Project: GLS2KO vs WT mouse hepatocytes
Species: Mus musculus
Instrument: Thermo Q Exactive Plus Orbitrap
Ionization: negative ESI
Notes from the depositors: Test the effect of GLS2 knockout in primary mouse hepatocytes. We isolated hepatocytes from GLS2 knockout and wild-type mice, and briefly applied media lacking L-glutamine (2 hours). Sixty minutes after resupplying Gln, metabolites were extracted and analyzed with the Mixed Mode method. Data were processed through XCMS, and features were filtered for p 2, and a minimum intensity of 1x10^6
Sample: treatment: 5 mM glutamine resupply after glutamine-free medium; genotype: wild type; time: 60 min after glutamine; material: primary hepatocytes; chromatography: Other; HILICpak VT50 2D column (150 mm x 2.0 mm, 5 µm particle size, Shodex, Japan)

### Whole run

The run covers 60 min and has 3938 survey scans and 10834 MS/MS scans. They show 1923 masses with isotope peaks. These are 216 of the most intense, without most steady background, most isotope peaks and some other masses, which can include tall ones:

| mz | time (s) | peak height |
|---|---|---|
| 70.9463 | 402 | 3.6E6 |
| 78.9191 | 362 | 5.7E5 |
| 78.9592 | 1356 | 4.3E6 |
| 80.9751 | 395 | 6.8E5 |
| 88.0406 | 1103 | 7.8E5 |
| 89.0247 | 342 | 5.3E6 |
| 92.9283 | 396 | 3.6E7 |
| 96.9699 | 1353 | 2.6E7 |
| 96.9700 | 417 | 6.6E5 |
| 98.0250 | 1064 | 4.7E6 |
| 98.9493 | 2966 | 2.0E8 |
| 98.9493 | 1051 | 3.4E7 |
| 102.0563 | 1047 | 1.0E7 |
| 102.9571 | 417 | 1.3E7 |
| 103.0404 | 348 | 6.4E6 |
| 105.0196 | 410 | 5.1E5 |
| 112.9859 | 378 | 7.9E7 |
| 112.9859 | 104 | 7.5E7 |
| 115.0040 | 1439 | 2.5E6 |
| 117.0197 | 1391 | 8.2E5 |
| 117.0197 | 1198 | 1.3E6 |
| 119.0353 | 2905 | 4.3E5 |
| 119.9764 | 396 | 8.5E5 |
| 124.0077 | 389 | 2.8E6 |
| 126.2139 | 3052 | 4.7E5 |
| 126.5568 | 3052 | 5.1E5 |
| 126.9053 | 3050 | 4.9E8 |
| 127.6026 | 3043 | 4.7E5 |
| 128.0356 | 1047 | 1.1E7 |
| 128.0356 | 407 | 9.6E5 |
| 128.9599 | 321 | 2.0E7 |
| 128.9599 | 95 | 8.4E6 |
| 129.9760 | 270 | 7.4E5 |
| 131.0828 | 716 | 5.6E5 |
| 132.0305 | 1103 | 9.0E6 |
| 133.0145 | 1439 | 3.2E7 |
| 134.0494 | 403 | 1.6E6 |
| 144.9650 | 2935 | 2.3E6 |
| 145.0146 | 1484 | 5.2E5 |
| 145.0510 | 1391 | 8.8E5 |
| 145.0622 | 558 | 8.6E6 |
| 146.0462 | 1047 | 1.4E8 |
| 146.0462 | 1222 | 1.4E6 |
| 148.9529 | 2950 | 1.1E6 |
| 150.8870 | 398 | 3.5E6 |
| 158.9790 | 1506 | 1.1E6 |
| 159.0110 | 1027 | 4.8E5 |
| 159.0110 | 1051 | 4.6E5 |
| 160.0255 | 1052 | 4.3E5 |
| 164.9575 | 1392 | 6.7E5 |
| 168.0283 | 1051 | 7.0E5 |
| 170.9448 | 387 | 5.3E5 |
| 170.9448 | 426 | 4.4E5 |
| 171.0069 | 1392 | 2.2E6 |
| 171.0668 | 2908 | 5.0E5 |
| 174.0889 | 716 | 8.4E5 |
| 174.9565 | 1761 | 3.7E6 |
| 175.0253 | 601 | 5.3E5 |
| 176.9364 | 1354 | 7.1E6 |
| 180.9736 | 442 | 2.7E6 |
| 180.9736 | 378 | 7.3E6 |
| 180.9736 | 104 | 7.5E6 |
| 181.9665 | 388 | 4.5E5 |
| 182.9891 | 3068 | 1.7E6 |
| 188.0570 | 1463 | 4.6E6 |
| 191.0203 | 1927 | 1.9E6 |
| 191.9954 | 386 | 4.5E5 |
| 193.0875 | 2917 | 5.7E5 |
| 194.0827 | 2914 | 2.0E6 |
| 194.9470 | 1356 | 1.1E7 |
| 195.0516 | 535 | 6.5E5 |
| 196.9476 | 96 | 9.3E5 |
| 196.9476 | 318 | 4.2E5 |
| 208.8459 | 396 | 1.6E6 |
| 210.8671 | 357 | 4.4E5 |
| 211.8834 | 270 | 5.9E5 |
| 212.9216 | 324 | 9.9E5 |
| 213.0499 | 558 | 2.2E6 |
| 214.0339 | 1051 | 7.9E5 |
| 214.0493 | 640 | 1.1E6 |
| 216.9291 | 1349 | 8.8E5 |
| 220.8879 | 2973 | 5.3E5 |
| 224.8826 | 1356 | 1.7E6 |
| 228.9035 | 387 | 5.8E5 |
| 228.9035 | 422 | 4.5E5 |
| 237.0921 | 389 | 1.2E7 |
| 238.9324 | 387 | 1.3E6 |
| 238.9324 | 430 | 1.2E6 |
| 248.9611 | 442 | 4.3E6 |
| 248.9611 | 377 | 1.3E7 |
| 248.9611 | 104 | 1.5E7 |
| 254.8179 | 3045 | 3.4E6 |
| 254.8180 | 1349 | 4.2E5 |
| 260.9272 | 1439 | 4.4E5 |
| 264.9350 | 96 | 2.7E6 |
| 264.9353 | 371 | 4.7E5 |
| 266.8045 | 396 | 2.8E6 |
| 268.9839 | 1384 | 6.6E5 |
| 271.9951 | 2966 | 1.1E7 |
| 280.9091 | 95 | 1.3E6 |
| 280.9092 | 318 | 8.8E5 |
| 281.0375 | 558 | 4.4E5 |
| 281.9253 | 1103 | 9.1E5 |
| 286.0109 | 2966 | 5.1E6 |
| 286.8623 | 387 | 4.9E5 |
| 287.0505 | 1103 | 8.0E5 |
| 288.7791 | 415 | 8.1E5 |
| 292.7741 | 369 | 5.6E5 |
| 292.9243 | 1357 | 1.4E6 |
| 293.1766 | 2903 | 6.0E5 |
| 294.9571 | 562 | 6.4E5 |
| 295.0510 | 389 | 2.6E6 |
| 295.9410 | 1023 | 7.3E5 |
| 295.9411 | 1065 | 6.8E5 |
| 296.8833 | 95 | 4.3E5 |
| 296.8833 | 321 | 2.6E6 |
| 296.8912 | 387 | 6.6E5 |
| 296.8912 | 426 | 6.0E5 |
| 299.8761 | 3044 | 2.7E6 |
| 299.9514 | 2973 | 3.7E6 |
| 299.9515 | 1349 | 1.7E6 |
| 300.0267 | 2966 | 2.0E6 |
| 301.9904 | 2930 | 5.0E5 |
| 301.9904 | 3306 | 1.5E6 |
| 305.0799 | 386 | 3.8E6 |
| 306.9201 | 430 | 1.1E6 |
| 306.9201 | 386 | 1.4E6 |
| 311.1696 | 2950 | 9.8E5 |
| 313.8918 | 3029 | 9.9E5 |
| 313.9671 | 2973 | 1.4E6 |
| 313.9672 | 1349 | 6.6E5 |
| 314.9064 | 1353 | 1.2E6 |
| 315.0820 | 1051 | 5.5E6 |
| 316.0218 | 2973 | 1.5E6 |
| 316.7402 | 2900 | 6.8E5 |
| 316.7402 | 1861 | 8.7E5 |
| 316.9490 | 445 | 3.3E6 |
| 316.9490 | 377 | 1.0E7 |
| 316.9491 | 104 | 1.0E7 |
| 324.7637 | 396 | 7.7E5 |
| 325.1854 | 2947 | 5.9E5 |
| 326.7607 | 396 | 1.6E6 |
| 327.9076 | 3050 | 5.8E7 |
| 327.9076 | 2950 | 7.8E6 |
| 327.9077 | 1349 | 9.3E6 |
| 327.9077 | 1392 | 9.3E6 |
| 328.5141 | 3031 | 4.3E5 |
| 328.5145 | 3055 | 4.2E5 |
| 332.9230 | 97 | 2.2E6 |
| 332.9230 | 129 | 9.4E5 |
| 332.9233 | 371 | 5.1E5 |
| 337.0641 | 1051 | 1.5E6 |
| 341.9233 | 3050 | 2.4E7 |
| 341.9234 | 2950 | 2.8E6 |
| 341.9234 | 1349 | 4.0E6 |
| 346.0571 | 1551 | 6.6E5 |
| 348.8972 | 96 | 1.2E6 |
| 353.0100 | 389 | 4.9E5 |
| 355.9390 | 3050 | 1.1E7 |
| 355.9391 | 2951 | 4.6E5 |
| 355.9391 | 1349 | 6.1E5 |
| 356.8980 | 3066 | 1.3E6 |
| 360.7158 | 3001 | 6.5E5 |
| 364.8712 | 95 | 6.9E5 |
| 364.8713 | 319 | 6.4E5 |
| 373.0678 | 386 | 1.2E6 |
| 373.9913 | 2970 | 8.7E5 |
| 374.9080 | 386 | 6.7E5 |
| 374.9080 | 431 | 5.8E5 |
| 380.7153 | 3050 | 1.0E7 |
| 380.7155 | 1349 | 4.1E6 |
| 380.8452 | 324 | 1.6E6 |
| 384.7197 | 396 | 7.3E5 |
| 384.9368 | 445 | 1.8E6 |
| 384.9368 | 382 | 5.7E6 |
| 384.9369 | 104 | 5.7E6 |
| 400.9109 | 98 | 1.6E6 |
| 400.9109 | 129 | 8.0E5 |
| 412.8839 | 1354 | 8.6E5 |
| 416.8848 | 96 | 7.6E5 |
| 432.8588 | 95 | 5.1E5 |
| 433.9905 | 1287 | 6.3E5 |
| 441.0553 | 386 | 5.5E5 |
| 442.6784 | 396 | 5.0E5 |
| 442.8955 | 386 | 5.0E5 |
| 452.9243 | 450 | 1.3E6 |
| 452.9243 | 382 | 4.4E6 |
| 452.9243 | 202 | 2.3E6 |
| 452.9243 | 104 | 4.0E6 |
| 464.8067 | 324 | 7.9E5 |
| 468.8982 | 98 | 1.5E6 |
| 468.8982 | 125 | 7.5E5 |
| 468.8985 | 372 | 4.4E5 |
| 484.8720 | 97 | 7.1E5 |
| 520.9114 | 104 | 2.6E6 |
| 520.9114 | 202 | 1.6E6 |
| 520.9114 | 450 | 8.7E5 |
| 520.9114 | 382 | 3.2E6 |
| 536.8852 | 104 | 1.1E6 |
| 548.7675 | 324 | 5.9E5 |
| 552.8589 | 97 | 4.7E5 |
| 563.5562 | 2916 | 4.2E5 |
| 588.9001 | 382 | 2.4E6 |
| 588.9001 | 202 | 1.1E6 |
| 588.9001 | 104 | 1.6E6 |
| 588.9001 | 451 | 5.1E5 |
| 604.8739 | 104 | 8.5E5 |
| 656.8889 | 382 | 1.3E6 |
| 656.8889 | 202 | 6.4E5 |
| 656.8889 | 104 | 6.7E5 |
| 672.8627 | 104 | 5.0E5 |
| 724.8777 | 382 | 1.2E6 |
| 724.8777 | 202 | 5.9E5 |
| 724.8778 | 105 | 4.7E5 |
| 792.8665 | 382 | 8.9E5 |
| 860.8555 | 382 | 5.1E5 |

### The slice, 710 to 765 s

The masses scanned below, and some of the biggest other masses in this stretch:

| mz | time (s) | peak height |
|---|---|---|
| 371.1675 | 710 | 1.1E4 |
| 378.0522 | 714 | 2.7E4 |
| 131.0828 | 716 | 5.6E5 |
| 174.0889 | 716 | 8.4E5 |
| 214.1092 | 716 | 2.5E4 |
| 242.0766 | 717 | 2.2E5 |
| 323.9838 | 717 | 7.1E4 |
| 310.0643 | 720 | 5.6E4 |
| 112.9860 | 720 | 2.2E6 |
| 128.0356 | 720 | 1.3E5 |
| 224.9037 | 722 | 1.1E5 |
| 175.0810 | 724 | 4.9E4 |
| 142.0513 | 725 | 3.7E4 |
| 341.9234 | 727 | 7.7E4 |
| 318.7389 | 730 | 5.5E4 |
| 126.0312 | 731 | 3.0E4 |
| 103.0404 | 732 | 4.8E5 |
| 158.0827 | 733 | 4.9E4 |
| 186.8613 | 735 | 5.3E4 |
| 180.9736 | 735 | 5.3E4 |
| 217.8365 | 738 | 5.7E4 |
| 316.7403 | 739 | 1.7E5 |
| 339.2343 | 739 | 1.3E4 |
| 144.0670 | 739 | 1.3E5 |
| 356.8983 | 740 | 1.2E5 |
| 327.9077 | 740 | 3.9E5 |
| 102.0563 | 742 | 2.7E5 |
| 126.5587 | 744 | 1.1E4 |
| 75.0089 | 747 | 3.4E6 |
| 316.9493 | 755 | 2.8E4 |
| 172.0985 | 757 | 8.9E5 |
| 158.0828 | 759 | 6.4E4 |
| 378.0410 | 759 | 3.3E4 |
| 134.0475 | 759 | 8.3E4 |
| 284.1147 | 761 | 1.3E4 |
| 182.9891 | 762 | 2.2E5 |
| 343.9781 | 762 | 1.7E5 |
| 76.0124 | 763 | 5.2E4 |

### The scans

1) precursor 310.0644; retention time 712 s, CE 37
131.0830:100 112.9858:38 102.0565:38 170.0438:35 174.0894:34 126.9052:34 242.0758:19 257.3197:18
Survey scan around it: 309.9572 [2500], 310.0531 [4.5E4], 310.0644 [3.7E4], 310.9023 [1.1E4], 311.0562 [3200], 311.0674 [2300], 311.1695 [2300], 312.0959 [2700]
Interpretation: No confident match or formula. The spectrum may be mixed.

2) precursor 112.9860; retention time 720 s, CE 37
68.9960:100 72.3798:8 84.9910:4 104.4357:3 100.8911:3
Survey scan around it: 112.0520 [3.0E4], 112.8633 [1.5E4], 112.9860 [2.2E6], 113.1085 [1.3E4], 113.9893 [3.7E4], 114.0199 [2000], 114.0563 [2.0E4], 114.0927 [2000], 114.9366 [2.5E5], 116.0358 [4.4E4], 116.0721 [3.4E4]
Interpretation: Ion C2F3O2-, likely [M-H]- of C2HF3O2; structure open.
Annotated peaks: 84.9910 CF3O- (loss of CO); 68.9960 CF3- (loss of CO2)
Structure candidates for C2HF3O2 [M-H]-, most likely first: Trifluoroacetic acid, O=C(O)C(F)(F)F, p=0.48; 2,2-difluoro-2-hydroxyacetyl fluoride, O=C(F)C(O)(F)F, p=0.15; fluoro 2,2-difluoroacetate, O=C(OF)C(F)F, p=0.03; none of these, p=0.34

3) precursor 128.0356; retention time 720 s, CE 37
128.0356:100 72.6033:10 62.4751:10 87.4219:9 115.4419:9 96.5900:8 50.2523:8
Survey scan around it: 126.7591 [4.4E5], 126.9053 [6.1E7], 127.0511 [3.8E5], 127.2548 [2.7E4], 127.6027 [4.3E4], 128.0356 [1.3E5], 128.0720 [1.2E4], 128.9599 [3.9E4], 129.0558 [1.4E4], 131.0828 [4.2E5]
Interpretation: Ion formula C5H6NO3-; adduct and structure open. A better scan would help confirm this.

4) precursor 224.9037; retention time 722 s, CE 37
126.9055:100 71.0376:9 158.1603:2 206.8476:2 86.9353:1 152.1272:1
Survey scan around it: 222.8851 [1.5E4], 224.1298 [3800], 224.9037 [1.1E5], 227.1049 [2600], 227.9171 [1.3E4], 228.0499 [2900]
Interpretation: Reads as inorganic or metal-containing ion.

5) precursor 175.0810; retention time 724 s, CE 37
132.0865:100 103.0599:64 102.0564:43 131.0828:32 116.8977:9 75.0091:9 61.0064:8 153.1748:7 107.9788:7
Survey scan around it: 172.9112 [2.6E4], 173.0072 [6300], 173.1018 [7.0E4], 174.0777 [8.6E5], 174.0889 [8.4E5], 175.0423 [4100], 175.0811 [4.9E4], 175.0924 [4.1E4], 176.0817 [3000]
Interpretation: Ion formula C7H12NO4-; adduct and structure open. The selected precursor is its M+1 isotope peak.

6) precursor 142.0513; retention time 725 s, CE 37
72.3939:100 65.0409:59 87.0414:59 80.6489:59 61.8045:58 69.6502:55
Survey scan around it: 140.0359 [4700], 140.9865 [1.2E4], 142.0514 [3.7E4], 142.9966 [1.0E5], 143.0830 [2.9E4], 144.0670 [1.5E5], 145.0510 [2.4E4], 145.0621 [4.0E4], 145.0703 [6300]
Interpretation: Best ion formula, uncertain: C6H8NO3-. A better scan would help confirm this. Some main peaks are unassigned, so the spectrum may be mixed.

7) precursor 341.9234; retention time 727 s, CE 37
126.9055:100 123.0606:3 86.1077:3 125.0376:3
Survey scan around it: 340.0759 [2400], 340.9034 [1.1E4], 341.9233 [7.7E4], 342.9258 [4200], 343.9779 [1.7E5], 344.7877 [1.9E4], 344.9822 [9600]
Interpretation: Reads as inorganic or metal-containing ion.

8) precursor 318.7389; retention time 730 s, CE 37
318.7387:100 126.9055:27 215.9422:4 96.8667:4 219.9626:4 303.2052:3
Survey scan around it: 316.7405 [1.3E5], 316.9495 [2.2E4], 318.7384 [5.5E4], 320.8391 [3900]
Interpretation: Reads as inorganic or metal-containing ion.

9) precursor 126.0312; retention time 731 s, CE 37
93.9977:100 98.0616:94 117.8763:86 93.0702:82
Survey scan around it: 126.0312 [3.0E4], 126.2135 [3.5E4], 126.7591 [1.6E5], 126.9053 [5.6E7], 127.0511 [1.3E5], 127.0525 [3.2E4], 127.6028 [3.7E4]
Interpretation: Best ion formula, uncertain: C4H4N3O2-. Some main peaks are unassigned, so the spectrum may be mixed. The spectrum may be mixed.

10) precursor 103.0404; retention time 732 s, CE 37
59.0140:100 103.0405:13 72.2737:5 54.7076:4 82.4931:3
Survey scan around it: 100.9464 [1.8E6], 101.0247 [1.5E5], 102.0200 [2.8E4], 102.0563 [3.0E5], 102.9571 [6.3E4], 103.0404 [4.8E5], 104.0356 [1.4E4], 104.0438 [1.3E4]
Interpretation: Ion formula C4H7O3-; adduct and structure open. A better scan would help confirm this.
Annotated peaks: 103.0405 precursor; 59.0140 C2H3O2- (loss of C2H4O)

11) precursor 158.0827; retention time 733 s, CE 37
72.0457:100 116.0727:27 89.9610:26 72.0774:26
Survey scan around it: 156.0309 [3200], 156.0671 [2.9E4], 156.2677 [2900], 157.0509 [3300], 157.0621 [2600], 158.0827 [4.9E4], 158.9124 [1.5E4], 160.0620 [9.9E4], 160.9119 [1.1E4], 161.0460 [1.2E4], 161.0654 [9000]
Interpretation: Ion C7H12NO3-, likely [M-H]- of C7H13NO3; structure open.
Annotated peaks: 116.0727 C5H10NO2- (loss of C2H2O); 72.0457 C3H6NO- (loss of C4H6O2)

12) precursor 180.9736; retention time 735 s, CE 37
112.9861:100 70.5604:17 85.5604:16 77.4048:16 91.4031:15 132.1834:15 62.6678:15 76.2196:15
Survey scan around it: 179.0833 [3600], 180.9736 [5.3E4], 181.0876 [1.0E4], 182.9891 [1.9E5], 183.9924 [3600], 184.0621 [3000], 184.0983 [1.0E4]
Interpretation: Ion formula C3HF3NaO4-; adduct and structure open. Another ion of the same compound would help confirm this. Some main peaks are unassigned, so the spectrum may be mixed.

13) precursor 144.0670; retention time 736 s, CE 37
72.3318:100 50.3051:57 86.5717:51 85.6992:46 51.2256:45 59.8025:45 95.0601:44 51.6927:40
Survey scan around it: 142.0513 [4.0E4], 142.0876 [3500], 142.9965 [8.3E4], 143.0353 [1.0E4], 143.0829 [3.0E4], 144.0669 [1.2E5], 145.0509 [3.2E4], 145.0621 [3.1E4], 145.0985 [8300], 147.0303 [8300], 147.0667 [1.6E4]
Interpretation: Ion formula C6H10NO3-; adduct and structure open. A better scan would help confirm this. Some main peaks are unassigned, so the spectrum may be mixed.

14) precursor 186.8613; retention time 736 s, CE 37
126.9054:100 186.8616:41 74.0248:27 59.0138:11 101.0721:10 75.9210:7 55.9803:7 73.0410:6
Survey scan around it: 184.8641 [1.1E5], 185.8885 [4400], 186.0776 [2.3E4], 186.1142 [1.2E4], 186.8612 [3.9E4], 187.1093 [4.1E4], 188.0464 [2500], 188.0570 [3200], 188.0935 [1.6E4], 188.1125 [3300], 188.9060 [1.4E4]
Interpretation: No confident match or formula. The spectrum may be mixed.

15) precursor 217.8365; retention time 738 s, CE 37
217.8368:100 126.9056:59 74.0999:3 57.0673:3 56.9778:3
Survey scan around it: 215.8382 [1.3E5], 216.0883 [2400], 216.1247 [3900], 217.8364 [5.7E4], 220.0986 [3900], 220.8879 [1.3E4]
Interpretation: Reads as inorganic or metal-containing ion.

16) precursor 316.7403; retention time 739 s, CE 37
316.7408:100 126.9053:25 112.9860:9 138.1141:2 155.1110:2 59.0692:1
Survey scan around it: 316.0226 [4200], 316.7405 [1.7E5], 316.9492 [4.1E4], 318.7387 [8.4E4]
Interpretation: Reads as inorganic or metal-containing ion.

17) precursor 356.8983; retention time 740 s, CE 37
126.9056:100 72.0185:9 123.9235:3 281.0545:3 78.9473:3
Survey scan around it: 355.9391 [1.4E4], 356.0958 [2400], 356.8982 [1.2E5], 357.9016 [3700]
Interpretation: Reads as inorganic or metal-containing ion.

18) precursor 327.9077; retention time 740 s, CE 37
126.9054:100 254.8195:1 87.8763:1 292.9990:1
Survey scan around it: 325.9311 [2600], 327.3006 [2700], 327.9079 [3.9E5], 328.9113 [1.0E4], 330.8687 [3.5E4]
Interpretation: Reads as inorganic or metal-containing ion.

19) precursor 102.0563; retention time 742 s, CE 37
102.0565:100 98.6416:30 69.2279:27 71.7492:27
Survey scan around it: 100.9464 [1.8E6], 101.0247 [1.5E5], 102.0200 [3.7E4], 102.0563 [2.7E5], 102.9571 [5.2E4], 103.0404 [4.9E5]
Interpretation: Best ion formula, uncertain: C4H8NO2-. A better scan would help confirm this.

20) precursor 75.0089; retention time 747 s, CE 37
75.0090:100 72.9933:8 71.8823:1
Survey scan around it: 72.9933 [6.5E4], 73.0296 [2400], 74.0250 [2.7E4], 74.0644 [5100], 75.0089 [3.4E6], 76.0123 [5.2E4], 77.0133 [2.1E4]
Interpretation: Ion C2H3O3-, likely [M-H]- of C2H4O3; structure open.

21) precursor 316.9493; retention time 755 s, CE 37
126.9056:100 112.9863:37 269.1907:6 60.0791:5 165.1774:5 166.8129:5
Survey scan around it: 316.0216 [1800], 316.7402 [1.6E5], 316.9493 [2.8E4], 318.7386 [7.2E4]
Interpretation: Reads as inorganic or metal-containing ion. The spectrum may be mixed.

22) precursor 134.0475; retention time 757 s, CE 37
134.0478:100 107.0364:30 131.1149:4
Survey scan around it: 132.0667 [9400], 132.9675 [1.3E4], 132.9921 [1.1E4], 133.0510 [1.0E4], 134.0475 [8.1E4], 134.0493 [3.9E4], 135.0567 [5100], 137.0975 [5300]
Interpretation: Ion formula C5H4N5-; adduct and structure open. A better scan would help confirm this.
Annotated peaks: 134.0478 precursor; 107.0364 C4H3N4- (loss of HCN)

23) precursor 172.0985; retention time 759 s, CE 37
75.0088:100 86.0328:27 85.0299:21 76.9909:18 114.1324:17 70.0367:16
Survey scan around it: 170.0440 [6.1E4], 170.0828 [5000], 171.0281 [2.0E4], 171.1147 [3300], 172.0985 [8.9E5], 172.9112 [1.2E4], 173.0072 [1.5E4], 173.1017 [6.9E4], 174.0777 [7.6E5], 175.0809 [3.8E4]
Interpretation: Ion C8H14NO3-, likely [M-H]- of C8H15NO3; structure open. A better scan would help confirm this.
Annotated peaks: 85.0299 C4H5O2- (loss of C4H9NO); 75.0088 C2H3O3- (loss of C6H11N)
Structure candidates for C8H15NO3 [M-H]-, most likely first: CC(C)(C(=O)O)N1CCOCC1, p=0.47; none of these, p=0.53

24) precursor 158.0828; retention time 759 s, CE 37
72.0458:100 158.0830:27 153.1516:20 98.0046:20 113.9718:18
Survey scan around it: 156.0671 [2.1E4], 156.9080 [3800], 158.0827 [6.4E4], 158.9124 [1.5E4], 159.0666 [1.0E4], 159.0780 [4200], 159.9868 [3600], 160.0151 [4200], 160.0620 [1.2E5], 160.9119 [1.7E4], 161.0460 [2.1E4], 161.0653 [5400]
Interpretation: Ion C7H12NO3-, likely [M-H]- of C7H13NO3; structure open.
Annotated peaks: 158.0830 precursor; 72.0458 C3H6NO- (loss of C4H6O2)

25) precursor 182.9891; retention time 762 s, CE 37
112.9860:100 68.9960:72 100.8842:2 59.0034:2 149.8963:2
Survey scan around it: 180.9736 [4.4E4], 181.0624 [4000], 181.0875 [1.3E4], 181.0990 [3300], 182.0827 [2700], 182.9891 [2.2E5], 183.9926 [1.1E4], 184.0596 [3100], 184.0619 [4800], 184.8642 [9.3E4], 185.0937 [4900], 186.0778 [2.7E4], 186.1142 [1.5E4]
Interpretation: Best ion formula, uncertain: C3HF6O2-.
Annotated peaks: 112.9860 C2F3O2- (loss of CHF3); 68.9960 CF3-

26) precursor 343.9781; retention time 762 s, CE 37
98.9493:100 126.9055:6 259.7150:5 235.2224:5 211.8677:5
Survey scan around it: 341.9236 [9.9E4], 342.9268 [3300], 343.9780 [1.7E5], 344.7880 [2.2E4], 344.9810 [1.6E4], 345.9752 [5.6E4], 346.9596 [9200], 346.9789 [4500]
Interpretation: Reads as inorganic or metal-containing ion.

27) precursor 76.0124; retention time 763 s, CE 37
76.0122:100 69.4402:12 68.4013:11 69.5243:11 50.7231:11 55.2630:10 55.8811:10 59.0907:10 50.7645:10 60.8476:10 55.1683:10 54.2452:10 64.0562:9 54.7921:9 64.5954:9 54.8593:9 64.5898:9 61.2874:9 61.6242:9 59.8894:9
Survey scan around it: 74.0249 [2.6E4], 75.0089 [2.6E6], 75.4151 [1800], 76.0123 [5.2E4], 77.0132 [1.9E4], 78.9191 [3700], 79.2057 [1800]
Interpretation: Ion formula C2H3O3-; adduct and structure open. The selected precursor is its M+1 isotope peak.

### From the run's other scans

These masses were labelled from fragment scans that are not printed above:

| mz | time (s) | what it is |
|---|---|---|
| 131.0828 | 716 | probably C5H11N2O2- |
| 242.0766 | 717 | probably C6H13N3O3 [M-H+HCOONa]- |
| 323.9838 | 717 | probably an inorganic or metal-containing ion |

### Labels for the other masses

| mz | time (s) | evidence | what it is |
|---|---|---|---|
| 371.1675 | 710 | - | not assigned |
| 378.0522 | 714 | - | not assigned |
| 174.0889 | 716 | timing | probably [M-H]- of the molecule that gives 242.0766 (C6H13N3O3) |
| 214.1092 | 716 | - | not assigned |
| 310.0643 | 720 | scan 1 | not assigned |
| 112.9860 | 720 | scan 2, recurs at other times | probably C2HF3O2 [M-H]- (perhaps background, or a peak's tail) |
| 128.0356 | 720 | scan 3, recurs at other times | probably C5H6NO3- (perhaps background, or a peak's tail) |
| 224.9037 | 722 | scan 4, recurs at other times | probably an inorganic or metal-containing ion (perhaps background, or a peak's tail) |
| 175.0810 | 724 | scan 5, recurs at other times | perhaps an isotope peak of C7H12NO4- (perhaps background, or a peak's tail) |
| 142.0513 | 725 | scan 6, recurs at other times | tentatively C6H8NO3- (the spectrum may be mixed) (perhaps background, or a peak's tail) |
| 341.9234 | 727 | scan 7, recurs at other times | probably an inorganic or metal-containing ion (perhaps background, or a peak's tail) |
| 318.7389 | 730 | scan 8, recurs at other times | probably an inorganic or metal-containing ion (perhaps background, or a peak's tail) |
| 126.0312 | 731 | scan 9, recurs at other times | tentatively C4H4N3O2- (the spectrum may be mixed) (perhaps background, or a peak's tail) |
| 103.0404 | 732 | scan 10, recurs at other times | probably C4H7O3- (perhaps background, or a peak's tail) |
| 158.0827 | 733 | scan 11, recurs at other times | probably C7H13NO3 [M-H]- (perhaps background, or a peak's tail) |
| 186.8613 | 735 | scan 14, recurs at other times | not assigned (perhaps background, or a peak's tail) |
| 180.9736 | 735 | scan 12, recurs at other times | probably C3HF3NaO4- (the spectrum may be mixed) (perhaps background, or a peak's tail) |
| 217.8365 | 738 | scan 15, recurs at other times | probably an inorganic or metal-containing ion (perhaps background, or a peak's tail) |
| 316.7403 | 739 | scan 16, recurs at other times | probably an inorganic or metal-containing ion (perhaps background, or a peak's tail) |
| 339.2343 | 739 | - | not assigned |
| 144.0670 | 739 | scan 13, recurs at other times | probably C6H10NO3- (the spectrum may be mixed) (perhaps background, or a peak's tail) |
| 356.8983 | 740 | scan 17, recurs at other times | probably an inorganic or metal-containing ion (perhaps background, or a peak's tail) |
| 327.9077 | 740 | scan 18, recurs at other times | probably an inorganic or metal-containing ion (perhaps background, or a peak's tail) |
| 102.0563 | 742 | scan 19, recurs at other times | tentatively C4H8NO2- (perhaps background, or a peak's tail) |
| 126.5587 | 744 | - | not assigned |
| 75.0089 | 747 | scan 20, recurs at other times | probably C2H4O3 [M-H]- (perhaps background, or a peak's tail) |
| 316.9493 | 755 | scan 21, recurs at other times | probably an inorganic or metal-containing ion (perhaps background, or a peak's tail) |
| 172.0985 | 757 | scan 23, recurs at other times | probably C8H15NO3 [M-H]- (perhaps background, or a peak's tail) |
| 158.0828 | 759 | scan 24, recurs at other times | probably C7H13NO3 [M-H]- (perhaps background, or a peak's tail) |
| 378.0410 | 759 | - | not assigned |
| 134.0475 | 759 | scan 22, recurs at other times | probably C5H4N5- (perhaps background, or a peak's tail) |
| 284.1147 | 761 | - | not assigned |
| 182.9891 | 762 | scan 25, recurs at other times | tentatively C3HF6O2- (perhaps background, or a peak's tail) |
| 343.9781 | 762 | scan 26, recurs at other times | probably an inorganic or metal-containing ion (perhaps background, or a peak's tail) |
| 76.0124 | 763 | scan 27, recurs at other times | perhaps an isotope peak of C2H3O3- (perhaps background, or a peak's tail) |

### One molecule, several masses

- At 717 s, 2 masses probably come from one molecule, C6H13N3O3: 242.0766 [M-H+HCOONa]- and 174.0889 [M-H]-.